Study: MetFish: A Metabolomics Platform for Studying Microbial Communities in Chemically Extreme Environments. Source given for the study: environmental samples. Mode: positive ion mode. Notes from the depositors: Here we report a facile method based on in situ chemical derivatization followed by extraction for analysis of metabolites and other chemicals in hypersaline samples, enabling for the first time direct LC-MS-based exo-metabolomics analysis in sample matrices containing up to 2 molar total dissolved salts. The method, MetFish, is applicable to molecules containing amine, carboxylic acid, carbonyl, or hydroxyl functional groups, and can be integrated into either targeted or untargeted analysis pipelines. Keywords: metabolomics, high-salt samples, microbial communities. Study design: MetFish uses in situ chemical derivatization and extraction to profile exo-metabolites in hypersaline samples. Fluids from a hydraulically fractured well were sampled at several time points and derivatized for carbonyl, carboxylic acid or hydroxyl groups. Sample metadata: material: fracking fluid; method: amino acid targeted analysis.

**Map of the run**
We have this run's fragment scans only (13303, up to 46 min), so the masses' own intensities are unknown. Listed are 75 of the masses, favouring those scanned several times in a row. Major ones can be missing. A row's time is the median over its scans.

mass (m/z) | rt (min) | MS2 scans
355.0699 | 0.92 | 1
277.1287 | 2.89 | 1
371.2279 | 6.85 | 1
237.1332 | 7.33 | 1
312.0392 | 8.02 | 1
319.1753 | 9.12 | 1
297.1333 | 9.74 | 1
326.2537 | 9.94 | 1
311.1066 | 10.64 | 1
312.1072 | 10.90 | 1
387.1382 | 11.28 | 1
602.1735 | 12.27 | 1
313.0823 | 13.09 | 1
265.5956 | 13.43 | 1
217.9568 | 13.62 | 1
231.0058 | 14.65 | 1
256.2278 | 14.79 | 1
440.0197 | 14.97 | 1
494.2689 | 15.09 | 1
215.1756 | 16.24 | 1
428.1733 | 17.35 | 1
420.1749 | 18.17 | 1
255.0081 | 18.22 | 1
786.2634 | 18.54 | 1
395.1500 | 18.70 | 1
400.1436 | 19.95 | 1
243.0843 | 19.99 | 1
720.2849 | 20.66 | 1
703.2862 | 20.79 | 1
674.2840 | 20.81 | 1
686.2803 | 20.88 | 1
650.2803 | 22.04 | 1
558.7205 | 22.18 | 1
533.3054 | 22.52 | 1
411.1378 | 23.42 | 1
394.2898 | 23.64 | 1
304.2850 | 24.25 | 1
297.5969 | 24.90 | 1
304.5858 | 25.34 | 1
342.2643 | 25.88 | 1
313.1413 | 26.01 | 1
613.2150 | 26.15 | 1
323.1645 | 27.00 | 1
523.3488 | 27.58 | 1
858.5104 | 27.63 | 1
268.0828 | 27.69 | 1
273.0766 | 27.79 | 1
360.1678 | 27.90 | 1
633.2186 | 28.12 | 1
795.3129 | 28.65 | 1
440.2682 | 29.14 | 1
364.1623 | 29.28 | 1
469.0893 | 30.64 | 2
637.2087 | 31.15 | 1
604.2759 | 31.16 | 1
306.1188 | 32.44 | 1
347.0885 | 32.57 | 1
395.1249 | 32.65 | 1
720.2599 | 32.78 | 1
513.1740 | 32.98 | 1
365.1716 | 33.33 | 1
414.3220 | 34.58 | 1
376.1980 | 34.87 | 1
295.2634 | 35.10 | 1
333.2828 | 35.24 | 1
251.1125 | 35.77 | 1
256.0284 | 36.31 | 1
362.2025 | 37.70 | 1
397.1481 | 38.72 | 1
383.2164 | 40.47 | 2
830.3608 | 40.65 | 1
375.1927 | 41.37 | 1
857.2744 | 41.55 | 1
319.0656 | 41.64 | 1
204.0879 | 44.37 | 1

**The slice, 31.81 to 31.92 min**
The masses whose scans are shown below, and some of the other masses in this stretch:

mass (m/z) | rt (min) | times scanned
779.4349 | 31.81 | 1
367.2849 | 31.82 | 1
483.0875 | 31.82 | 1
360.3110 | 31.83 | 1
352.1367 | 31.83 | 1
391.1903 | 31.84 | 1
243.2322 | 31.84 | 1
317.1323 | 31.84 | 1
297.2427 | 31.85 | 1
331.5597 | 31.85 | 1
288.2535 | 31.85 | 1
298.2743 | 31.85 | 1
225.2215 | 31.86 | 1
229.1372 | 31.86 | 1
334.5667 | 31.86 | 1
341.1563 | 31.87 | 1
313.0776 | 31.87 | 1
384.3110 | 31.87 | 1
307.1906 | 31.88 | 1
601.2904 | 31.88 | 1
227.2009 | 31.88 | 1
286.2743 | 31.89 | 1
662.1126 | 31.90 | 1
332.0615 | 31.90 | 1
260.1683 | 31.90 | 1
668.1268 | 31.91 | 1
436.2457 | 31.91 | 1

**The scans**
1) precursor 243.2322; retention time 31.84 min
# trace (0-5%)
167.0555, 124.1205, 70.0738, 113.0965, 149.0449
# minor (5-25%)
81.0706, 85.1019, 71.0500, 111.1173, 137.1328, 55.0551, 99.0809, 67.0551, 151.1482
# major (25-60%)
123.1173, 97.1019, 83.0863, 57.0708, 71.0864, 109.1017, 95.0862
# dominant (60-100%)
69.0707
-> C15H31O2+; most likely C15H30O2 as [M+H]+. No structure assigned.
Annotated peaks:
- 123.1173 C9H15+
- 111.1173 C8H15+ (C7H16O2 lost)
- 109.1017 C8H13+
- 99.0809 C6H11O+ (C9H20O lost)
- 97.1019 C7H13+ (C8H18O2 lost)
- 95.0862 C7H11+
- 85.1019 C6H13+ (C9H18O2 lost)
- 83.0863 C6H11+ (C9H20O2 lost)
- 81.0706 C6H9+
- 71.0864 C5H11+ (C10H20O2 lost)
- 71.0500 C4H7O+ (C11H24O lost)
- 69.0707 C5H9+ (C10H22O2 lost)
- 67.0551 C5H7+
- 57.0708 C4H9+ (C11H22O2 lost)
- 55.0551 C4H7+ (C11H24O2 lost)

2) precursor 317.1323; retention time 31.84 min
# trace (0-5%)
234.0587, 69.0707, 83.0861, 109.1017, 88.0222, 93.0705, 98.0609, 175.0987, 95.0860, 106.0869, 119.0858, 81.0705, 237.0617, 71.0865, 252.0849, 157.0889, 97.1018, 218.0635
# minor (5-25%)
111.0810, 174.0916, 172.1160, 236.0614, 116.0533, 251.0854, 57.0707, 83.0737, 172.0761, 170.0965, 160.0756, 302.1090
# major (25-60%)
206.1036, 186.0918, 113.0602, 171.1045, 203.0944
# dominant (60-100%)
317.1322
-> Best ion formula, uncertain: C17H21N2O2S+. This spectrum alone may not be enough to confirm it.
Annotated peaks:
- 317.1322 C17H21N2O2S+ (precursor)
- 302.1090 C16H18N2O2S+•
- 252.0849 C16H14NS+
- 251.0854 C12H15N2O2S+ (C5H6 lost)
- 234.0587 C12H12NO2S+ (C5H9N lost)
- 203.0944 C12H13NO2+•
- 186.0918 C12H12NO+ (C5H9NOS lost)
- 172.0761 C11H10NO+ (C6H11NOS lost)
- 160.0756 C10H10NO+ (C7H11NOS lost)
- 119.0858 C9H11+ (C8H10N2O2S lost)
- 116.0533 C5H10NS+
- 113.0602 C6H9O2+
- 111.0810 C7H11O+
- 109.1017 C8H13+
- 106.0869 C4H12NO2+
- 98.0609 C5H8NO+
- 97.1018 C7H13+
- 95.0860 C7H11+
- 93.0705 C7H9+
- 88.0222 C3H6NS+
- 83.0861 C6H11+
- 81.0705 C6H9+
- 71.0865 C5H11+
- 69.0707 C5H9+
- 57.0707 C4H9+

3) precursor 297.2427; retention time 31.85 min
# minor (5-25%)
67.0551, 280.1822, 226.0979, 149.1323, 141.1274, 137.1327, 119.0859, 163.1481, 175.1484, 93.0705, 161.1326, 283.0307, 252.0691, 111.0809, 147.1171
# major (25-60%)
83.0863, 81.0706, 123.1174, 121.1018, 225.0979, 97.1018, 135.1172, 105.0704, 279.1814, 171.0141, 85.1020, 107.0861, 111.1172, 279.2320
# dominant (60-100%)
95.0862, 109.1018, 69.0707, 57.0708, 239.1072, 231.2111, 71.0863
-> The ion is C18H33O3+.
Annotated peaks:
- 231.2111 C17H27+
- 163.1481 C12H19+ (C6H14O3 lost)
- 161.1326 C12H17+
- 149.1323 C11H17+ (C7H16O3 lost)
- 147.1171 C11H15+
- 141.1274 C9H17O+ (C9H16O2 lost)
- 137.1327 C10H17+ (C8H16O3 lost)
- 135.1172 C10H15+ (C8H18O3 lost)
- 123.1174 C9H15+ (C9H18O3 lost)
- 121.1018 C9H13+ (C9H20O3 lost)
- 119.0859 C9H11+
- 111.1172 C8H15+ (C10H18O3 lost)
- 111.0809 C7H11O+ (C11H22O2 lost)
- 109.1018 C8H13+ (C10H20O3 lost)
- 107.0861 C8H11+ (C10H22O3 lost)
- 105.0704 C8H9+
- 97.1018 C7H13+
- 95.0862 C7H11+
- 93.0705 C7H9+
- 85.1020 C6H13+
- 83.0863 C6H11+
- 81.0706 C6H9+
- 71.0863 C5H11+
- 69.0707 C5H9+
- 67.0551 C5H7+
- 57.0708 C4H9+

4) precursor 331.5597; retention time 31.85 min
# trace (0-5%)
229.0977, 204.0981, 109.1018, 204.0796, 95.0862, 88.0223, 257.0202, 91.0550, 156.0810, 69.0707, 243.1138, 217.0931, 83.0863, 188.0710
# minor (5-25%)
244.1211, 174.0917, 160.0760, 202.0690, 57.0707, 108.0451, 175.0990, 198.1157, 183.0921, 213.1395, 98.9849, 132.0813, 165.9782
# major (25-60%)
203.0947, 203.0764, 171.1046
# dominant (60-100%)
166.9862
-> Fragments with one fitting formula: 108.0451 C6H6NO+, 57.0707 C4H9+. No formula scored well. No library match.

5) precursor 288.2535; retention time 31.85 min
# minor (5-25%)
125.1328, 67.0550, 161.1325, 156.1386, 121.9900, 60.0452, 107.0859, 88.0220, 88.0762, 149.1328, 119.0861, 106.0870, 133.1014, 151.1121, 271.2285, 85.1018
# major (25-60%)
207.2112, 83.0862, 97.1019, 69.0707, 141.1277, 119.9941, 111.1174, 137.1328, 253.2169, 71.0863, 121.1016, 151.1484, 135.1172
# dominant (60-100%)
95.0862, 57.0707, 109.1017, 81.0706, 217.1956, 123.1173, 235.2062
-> Best ion formula, uncertain: C16H34NO3+.
Annotated peaks:
- 271.2285 C16H31O3+ (NH3 lost)
- 253.2169 C16H29O2+ (H2O + NH3 lost)
- 235.2062 C16H27O+ (2 H2O + NH3 lost)
- 217.1956 C16H25+
- 207.2112 C15H27+
- 156.1386 C9H18NO+ (C7H16O2 lost)
- 151.1484 C11H19+
- 151.1121 C10H15O+
- 149.1328 C11H17+
- 141.1277 C9H17O+ (C7H17NO2 lost)
- 137.1328 C10H17+
- 135.1172 C10H15+
- 133.1014 C10H13+
- 125.1328 C9H17+ (C7H17NO3 lost)
- 123.1173 C9H15+
- 121.1016 C9H13+
- 119.0861 C9H11+
- 111.1174 C8H15+ (C8H19NO3 lost)
- 109.1017 C8H13+
- 107.0859 C8H11+
- 97.1019 C7H13+ (C9H21NO3 lost)
- 95.0862 C7H11+
- 85.1018 C6H13+
- 83.0862 C6H11+
- 81.0706 C6H9+
- 71.0863 C5H11+
- 69.0707 C5H9+
- 67.0550 C5H7+
- 57.0707 C4H9+

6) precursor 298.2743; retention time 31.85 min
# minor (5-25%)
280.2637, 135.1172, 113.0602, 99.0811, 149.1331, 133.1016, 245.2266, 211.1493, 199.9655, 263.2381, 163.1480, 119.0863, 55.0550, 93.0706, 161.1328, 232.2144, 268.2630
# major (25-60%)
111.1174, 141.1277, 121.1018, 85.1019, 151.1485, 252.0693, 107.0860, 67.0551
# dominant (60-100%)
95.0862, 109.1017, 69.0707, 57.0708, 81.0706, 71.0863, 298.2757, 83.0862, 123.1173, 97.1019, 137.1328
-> The ion is C18H36NO2+.
Annotated peaks:
- 298.2757 C18H36NO2+ (precursor)
- 263.2381 C18H31O+ (H2O + NH3 lost)
- 245.2266 C18H29+ (2 H2O + NH3 lost)
- 163.1480 C12H19+
- 161.1328 C12H17+
- 151.1485 C11H19+ (C7H17NO2 lost)
- 149.1331 C11H17+
- 141.1277 C9H17O+ (C9H19NO lost)
- 137.1328 C10H17+ (C8H19NO2 lost)
- 135.1172 C10H15+
- 133.1016 C10H13+
- 123.1173 C9H15+ (C9H21NO2 lost)
- 121.1018 C9H13+
- 119.0863 C9H11+
- 113.0602 C6H9O2+ (C12H27N lost)
- 111.1174 C8H15+ (C10H21NO2 lost)
- 109.1017 C8H13+ (C10H23NO2 lost)
- 107.0860 C8H11+
- 99.0811 C6H11O+ (C12H25NO lost)
- 97.1019 C7H13+
- 95.0862 C7H11+
- 93.0706 C7H9+
- 85.1019 C6H13+
- 83.0862 C6H11+
- 81.0706 C6H9+
- 71.0863 C5H11+
- 69.0707 C5H9+
- 67.0551 C5H7+
- 57.0708 C4H9+
- 55.0550 C4H7+

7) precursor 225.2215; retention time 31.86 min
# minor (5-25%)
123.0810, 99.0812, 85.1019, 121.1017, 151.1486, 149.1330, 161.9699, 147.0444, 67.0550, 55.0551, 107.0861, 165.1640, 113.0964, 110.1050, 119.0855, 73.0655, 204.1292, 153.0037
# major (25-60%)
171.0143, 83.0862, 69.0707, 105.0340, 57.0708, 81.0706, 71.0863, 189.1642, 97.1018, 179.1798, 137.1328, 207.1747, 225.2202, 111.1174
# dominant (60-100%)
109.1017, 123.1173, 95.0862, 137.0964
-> C15H29O+; most likely C15H28O as [M+H]+. No structure assigned.
Annotated peaks:
- 225.2202 C15H29O+ (precursor)
- 179.1798 C13H23+ (C2H6O lost)
- 165.1640 C12H21+ (C3H8O lost)
- 151.1486 C11H19+ (C4H10O lost)
- 137.1328 C10H17+ (C5H12O lost)
- 123.1173 C9H15+ (C6H14O lost)
- 121.1017 C9H13+
- 113.0964 C7H13O+ (C8H16 lost)
- 111.1174 C8H15+ (C7H14O lost)
- 109.1017 C8H13+ (C7H16O lost)
- 107.0861 C8H11+
- 99.0812 C6H11O+ (C9H18 lost)
- 97.1018 C7H13+ (C8H16O lost)
- 95.0862 C7H11+ (C8H18O lost)
- 85.1019 C6H13+ (C9H16O lost)
- 83.0862 C6H11+ (C9H18O lost)
- 81.0706 C6H9+ (C9H20O lost)
- 73.0655 C4H9O+ (C11H20 lost)
- 71.0863 C5H11+ (C10H18O lost)
- 69.0707 C5H9+ (C10H20O lost)
- 67.0550 C5H7+ (C10H22O lost)
- 57.0708 C4H9+ (C11H20O lost)
- 55.0551 C4H7+ (C11H22O lost)

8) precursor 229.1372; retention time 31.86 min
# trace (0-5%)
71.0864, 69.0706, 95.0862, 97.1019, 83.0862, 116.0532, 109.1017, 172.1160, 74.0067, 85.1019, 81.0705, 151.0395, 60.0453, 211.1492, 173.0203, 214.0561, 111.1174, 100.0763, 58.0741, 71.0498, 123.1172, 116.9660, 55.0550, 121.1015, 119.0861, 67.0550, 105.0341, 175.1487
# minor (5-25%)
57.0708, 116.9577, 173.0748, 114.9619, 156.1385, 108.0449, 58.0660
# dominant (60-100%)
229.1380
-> C11H21N2OS+; most likely C11H20N2OS as [M+H]+. No structure assigned.
Annotated peaks:
- 229.1380 C11H21N2OS+ (precursor)
- 173.0748 C7H13N2OS+ (C4H8 lost)
- 172.1160 C9H18NS+ (C2H3NO lost)
- 156.1385 C9H18NO+ (C2H3NS lost)
- 123.1172 C9H15+ (C2H6N2OS lost)
- 121.1015 C9H13+ (C2H8N2OS lost)
- 119.0861 C9H11+
- 116.0532 C5H10NS+ (C6H11NO lost)
- 111.1174 C8H15+ (C3H6N2OS lost)
- 109.1017 C8H13+ (C3H8N2OS lost)
- 108.0449 C6H6NO+
- 105.0341 C7H5O+
- 100.0763 C5H10NO+ (C6H11NS lost)
- 97.1019 C7H13+ (C4H8N2OS lost)
- 95.0862 C7H11+ (C4H10N2OS lost)
- 85.1019 C6H13+ (C5H8N2OS lost)
- 83.0862 C6H11+ (C5H10N2OS lost)
- 81.0705 C6H9+ (C5H12N2OS lost)
- 74.0067 C2H4NS+ (C9H17NO lost)
- 71.0864 C5H11+ (C6H10N2OS lost)
- 71.0498 C4H7O+ (C7H14N2S lost)
- 69.0706 C5H9+ (C6H12N2OS lost)
- 67.0550 C5H7+ (C6H14N2OS lost)
- 60.0453 C2H6NO+ (C9H15NS lost)
- 58.0660 C3H8N+ (C8H13NOS lost)
- 57.0708 C4H9+ (C7H12N2OS lost)
- 55.0550 C4H7+ (C7H14N2OS lost)

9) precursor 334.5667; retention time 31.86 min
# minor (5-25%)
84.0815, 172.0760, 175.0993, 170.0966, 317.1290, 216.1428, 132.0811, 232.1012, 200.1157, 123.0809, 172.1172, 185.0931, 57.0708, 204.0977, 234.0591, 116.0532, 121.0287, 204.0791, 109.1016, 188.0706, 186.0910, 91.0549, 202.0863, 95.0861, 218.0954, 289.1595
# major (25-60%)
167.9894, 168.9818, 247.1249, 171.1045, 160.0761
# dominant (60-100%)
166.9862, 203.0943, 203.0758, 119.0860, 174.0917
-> Fragments with one fitting formula: 132.0811 C9H10N+, 123.0809 C8H11O+, 119.0860 C9H11+, 109.1016 C8H13+, 95.0861 C7H11+, 91.0549 C7H7+, 84.0815 C5H10N+, 57.0708 C4H9+. No formula scored well. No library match.

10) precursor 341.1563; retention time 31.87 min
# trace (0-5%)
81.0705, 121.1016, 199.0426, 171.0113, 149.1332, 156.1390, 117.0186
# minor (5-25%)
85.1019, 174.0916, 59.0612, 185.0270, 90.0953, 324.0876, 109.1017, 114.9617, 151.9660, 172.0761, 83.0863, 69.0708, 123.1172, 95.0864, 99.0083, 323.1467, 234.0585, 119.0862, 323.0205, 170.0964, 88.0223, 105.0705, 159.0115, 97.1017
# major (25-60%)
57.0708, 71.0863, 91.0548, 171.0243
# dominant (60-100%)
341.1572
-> Best ion formula, uncertain: C15H26NaO7+. This spectrum alone may not be enough to confirm it.
Annotated peaks:
- 341.1572 C15H26NaO7+ (precursor)
- 149.1332 C11H17+ (C4H9NaO7 lost)
- 123.1172 C9H15+
- 121.1016 C9H13+
- 119.0862 C9H11+
- 117.0186 C4H5O4+
- 109.1017 C8H13+
- 105.0705 C8H9+
- 99.0083 C4H3O3+
- 97.1017 C7H13+
- 95.0864 C7H11+
- 91.0548 C7H7+
- 85.1019 C6H13+
- 83.0863 C6H11+
- 81.0705 C6H9+
- 71.0863 C5H11+
- 69.0708 C5H9+
- 57.0708 C4H9+

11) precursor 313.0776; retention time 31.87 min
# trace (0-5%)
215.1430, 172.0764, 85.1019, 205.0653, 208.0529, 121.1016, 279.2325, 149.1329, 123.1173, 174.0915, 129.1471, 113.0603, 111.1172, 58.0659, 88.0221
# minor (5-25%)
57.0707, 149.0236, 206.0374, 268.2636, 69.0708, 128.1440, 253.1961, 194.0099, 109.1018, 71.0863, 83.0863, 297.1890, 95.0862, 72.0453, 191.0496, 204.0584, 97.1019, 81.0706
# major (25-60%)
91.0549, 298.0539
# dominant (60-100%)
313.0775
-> Fragments with one fitting formula: 113.0603 C6H9O2+, 111.1172 C8H15+, 109.1018 C8H13+, 97.1019 C7H13+, 95.0862 C7H11+, 91.0549 C7H7+, 85.1019 C6H13+, 83.0863 C6H11+, 81.0706 C6H9+, 72.0453 C3H6NO+, 71.0863 C5H11+, 69.0708 C5H9+, 58.0659 C3H8N+, 57.0707 C4H9+. No formula scored well. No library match.

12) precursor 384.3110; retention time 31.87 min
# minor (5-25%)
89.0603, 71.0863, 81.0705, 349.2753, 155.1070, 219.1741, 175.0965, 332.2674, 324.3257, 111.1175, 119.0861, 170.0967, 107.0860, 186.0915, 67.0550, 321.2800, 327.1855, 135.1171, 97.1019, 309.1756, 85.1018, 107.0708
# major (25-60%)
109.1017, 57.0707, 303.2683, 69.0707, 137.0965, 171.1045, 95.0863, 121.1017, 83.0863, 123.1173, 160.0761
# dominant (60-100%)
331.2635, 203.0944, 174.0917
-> Best ion formula, uncertain: C22H42NO4+.
Annotated peaks:
- 349.2753 C22H37O3+ (H2O + NH3 lost)
- 331.2635 C22H35O2+ (2 H2O + NH3 lost)
- 321.2800 C21H37O2+ (CH5NO2 lost)
- 160.0761 C10H10NO+
- 155.1070 C9H15O2+
- 137.0965 C9H13O+
- 135.1171 C10H15+
- 123.1173 C9H15+
- 121.1017 C9H13+
- 119.0861 C9H11+
- 111.1175 C8H15+
- 109.1017 C8H13+
- 107.0860 C8H11+
- 107.0708 C4H11O3+
- 97.1019 C7H13+
- 95.0863 C7H11+
- 85.1018 C6H13+
- 83.0863 C6H11+
- 81.0705 C6H9+
- 71.0863 C5H11+
- 69.0707 C5H9+
- 67.0550 C5H7+
- 57.0707 C4H9+

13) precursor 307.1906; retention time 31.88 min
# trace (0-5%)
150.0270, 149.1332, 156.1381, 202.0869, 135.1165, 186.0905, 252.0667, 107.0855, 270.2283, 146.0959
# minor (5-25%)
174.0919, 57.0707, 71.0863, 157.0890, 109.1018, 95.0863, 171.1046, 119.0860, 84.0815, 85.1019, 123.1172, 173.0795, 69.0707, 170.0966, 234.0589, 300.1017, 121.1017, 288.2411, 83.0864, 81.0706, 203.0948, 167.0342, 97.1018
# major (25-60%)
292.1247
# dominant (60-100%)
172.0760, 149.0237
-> Fragments with one fitting formula: 123.1172 C9H15+, 121.1017 C9H13+, 119.0860 C9H11+, 109.1018 C8H13+, 97.1018 C7H13+, 95.0863 C7H11+, 85.1019 C6H13+, 84.0815 C5H10N+, 83.0864 C6H11+, 81.0706 C6H9+, 71.0863 C5H11+, 69.0707 C5H9+, 57.0707 C4H9+. No formula scored well. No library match.

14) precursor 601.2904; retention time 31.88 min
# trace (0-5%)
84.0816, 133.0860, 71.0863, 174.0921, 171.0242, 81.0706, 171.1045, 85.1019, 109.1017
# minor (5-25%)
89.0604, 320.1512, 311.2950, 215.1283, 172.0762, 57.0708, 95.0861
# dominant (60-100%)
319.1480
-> Fragments with one fitting formula: 95.0861 C7H11+, 89.0604 C4H9O2+, 57.0708 C4H9+. No formula scored well. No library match.

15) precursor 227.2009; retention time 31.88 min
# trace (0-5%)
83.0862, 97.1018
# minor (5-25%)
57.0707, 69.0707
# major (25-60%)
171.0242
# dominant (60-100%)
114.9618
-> Best ion formula, uncertain: C14H27O2+. Much of the strong signal is not assigned to this ion.

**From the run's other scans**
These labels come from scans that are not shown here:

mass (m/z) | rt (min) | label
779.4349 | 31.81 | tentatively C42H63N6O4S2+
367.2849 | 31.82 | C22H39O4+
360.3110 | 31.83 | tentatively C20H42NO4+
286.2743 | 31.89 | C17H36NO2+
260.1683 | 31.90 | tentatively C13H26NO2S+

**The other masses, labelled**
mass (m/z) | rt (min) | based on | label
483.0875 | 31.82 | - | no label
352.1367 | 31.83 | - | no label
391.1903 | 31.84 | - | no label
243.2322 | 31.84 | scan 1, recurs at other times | probably C15H30O2 [M+H]+ (perhaps background, or a peak's tail)
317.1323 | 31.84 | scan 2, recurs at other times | tentatively C17H21N2O2S+ (perhaps background, or a peak's tail)
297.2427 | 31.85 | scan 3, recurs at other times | C18H33O3+ (perhaps background, or a peak's tail)
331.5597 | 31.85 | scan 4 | no label
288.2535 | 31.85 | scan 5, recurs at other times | tentatively C16H34NO3+ (perhaps background, or a peak's tail)
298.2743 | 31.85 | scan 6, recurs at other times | C18H36NO2+ (perhaps background, or a peak's tail)
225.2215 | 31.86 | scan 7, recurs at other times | probably C15H28O [M+H]+ (perhaps background, or a peak's tail)
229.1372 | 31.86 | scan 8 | probably C11H20N2OS [M+H]+
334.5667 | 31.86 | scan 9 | no label
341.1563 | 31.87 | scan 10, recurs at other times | tentatively C15H26NaO7+ (perhaps background, or a peak's tail)
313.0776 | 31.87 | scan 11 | no label
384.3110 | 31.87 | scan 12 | tentatively C22H42NO4+
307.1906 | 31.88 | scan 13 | no label
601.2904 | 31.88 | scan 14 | no label
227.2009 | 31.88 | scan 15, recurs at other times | tentatively C14H27O2+ (the spectrum may be mixed) (perhaps background, or a peak's tail)
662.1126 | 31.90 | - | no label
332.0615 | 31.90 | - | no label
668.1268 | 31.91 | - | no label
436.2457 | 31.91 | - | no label